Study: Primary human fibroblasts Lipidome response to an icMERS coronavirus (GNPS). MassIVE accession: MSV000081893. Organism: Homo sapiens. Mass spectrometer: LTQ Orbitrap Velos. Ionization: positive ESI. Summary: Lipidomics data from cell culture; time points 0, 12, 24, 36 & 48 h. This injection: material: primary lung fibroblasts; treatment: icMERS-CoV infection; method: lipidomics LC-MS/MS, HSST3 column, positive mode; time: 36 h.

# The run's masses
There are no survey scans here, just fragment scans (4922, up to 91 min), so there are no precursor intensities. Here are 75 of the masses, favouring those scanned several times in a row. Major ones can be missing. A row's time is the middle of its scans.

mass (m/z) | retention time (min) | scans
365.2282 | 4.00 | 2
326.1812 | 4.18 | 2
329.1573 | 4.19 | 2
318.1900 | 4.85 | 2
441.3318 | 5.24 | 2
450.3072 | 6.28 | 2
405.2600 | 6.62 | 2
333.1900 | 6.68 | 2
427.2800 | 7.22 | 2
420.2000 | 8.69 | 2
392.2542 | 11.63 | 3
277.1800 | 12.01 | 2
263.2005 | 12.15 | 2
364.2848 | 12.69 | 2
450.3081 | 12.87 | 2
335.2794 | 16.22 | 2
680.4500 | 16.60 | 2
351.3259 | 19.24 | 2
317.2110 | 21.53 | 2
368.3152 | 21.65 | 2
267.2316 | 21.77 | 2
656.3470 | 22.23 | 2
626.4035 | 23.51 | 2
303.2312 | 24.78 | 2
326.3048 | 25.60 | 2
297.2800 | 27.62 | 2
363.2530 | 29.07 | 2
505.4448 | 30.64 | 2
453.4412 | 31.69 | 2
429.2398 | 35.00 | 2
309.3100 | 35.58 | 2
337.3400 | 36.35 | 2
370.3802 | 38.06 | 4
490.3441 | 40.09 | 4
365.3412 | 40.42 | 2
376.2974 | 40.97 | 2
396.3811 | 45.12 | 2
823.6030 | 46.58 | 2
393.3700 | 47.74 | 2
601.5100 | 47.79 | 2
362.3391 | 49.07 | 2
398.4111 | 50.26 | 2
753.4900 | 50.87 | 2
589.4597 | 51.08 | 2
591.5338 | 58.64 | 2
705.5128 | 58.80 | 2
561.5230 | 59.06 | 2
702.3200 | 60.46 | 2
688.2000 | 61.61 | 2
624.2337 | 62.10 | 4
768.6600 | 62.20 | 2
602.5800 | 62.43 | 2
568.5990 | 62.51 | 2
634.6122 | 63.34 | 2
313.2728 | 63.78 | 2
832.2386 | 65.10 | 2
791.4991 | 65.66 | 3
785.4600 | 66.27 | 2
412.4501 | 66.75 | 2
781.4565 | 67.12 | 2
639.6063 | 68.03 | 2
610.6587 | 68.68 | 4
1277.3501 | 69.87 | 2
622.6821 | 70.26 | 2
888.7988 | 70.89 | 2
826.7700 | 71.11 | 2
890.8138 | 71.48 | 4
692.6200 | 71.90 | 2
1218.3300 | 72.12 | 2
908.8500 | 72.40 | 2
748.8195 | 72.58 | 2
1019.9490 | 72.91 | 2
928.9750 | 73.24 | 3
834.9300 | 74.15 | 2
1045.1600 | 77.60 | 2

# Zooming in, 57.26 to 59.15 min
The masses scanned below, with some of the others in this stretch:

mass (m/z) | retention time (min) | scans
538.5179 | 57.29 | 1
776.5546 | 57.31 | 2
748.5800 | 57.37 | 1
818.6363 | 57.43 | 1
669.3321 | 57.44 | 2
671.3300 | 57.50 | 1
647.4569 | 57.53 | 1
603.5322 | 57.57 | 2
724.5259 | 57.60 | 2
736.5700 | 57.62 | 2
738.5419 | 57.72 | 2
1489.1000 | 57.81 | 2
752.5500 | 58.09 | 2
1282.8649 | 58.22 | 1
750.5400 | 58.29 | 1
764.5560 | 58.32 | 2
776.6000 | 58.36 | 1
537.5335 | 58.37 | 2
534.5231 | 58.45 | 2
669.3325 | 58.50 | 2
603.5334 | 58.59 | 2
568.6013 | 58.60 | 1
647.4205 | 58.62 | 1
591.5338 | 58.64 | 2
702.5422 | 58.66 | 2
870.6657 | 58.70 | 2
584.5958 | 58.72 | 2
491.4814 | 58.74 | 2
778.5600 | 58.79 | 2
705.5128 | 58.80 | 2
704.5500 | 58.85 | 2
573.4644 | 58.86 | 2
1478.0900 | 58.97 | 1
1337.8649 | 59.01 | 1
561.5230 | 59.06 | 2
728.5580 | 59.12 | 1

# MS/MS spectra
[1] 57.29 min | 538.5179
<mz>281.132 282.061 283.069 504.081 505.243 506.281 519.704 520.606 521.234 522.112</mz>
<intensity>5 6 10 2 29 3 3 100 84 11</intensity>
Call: Best ion formula, uncertain: C34H68NO3+. This scan alone may not settle the call. Some main peaks are unassigned, so the spectrum may be mixed.

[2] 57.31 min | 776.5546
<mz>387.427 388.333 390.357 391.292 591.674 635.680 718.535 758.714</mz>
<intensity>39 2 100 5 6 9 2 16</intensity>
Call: Likely the lipid PE 40:5 (C45H80NO8P, [M+H-H2O]+).
Peak assignments:
  m/z 390.357 C22H48NO4+

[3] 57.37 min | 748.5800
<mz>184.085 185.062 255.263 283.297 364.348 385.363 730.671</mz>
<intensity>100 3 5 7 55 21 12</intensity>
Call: Best ion formula, uncertain: C41H83NO8P+. This scan alone may not settle the call.
Peak assignments:
  m/z 283.297 C19H39O+

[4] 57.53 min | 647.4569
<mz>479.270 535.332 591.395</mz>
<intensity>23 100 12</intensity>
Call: [M+H]+ of C42H63O3P; probably Irgafos 168, CC(C)(C)c1ccc(OP(Oc2ccc(C(C)(C)C)cc2C(C)(C)C)Oc2ccc(C(C)(C)C)cc2C(C)(C)C)c(C(C)(C)C)c1 or a near isomer. Likely class: Benzene and substituted derivatives.
Ranked candidates for C42H63O3P [M+H]+:
  Irgafos 168, CC(C)(C)c1ccc(OP(Oc2ccc(C(C)(C)C)cc2C(C)(C)C)Oc2ccc(C(C)(C)C)cc2C(C)(C)C)c(C(C)(C)C)c1: 0.41
  something else: 0.59
Peak assignments:
  m/z 479.270 C30H40O3P+
  m/z 535.332 C34H48O3P+
  m/z 591.395 C38H56O3P+ (loss of C4H8)

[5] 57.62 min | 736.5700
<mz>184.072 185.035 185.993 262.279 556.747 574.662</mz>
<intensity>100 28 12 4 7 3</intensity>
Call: Tentative formulas, best first: C41H79NNaO8+ 0.10.

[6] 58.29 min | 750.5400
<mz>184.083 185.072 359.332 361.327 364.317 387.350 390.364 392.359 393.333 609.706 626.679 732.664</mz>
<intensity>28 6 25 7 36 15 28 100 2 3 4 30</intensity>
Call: Best ion formula, uncertain: C43H77NO7P+. This scan alone may not settle the call.

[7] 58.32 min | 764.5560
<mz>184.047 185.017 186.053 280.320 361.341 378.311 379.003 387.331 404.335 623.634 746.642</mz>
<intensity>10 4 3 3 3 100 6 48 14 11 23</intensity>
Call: The ion is C44H79NO7P+. This scan alone may not settle the call.
Peak assignments:
  m/z 378.311 C20H45NO3P+

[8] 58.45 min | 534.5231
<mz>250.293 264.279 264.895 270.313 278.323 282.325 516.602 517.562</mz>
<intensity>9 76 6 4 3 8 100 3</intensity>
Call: The ion is C35H68NO2+. This scan alone may not settle the call. Some main peaks are unassigned, so the spectrum may be mixed.

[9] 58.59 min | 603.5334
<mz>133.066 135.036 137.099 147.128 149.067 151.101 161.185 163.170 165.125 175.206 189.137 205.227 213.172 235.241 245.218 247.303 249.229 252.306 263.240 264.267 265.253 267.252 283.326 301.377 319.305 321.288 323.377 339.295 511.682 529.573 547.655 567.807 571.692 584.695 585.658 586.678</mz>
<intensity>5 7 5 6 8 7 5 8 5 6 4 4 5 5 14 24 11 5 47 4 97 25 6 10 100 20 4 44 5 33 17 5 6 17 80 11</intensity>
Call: Best ion formula, uncertain: C39H71O4+.

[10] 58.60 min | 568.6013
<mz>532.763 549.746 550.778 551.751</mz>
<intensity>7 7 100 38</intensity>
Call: The ion is C37H78NO2+. This scan alone may not settle the call.

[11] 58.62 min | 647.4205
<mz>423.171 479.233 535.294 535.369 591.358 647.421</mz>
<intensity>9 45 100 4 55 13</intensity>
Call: Mass differences fit C4H8 to 591.358. Tentative formulas, best first: C41H60O4P+ 0.16.

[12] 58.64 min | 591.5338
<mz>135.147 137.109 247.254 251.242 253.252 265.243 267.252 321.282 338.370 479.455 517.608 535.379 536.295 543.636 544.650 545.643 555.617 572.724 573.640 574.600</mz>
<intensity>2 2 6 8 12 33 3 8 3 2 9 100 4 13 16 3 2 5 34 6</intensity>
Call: The ion is C38H71O4+. This scan alone may not settle the call.

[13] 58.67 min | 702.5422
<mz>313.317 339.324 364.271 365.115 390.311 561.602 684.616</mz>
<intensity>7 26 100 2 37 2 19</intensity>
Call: Best ion formula, uncertain: C39H77NO7P+.

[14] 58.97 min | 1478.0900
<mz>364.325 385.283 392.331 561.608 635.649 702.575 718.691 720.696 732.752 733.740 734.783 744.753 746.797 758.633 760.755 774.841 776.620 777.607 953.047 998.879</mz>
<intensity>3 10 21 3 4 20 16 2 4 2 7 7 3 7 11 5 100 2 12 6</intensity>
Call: Best ion formula, uncertain: C82H156N2NaO14P2+. Another ion of the same compound would help confirm this. Some main peaks are unassigned, so the spectrum may be mixed.

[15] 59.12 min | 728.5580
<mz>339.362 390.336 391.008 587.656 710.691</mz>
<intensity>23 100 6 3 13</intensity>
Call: Tentatively the lipid PE 36:1 (C41H80NO8P, [M+H-H2O]+).
Peak assignments:
  m/z 339.362 C23H47O+
  m/z 390.336 C25H44NO2+

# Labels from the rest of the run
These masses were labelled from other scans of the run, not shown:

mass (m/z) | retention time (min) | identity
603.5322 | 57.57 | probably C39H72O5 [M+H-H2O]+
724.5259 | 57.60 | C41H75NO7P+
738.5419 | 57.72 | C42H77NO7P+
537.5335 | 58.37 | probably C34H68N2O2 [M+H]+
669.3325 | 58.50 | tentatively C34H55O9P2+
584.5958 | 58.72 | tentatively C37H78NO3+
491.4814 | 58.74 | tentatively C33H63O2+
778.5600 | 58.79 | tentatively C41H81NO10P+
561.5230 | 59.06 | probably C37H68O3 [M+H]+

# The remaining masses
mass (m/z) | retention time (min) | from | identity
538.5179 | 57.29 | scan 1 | tentatively C34H68NO3+ (the spectrum may be mixed)
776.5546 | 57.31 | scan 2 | likely PE 40:5, C45H80NO8P [M+H-H2O]+
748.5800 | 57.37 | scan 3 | tentatively C41H83NO8P+
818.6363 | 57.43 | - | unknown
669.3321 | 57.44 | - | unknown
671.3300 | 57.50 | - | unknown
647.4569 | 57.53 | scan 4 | likely Irgafos 168 or an isomer, C42H63O3P [M+H]+, usually a lab contaminant
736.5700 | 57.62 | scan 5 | unknown
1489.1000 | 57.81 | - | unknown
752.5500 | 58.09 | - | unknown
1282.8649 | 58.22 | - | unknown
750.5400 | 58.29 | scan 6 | tentatively C43H77NO7P+
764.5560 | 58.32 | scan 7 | probably C44H79NO7P+
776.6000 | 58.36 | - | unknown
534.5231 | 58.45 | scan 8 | probably C35H68NO2+ (the spectrum may be mixed)
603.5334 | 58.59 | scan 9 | tentatively C39H71O4+
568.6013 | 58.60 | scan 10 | probably C37H78NO2+
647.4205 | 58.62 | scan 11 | unknown
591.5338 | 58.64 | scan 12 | probably C38H71O4+
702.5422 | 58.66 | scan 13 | tentatively C39H77NO7P+
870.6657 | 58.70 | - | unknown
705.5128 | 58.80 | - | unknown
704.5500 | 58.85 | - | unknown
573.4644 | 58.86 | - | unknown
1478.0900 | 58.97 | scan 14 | tentatively C82H156N2NaO14P2+ (the spectrum may be mixed)
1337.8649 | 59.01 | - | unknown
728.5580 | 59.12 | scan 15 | tentatively PE 36:1, C41H80NO8P [M+H-H2O]+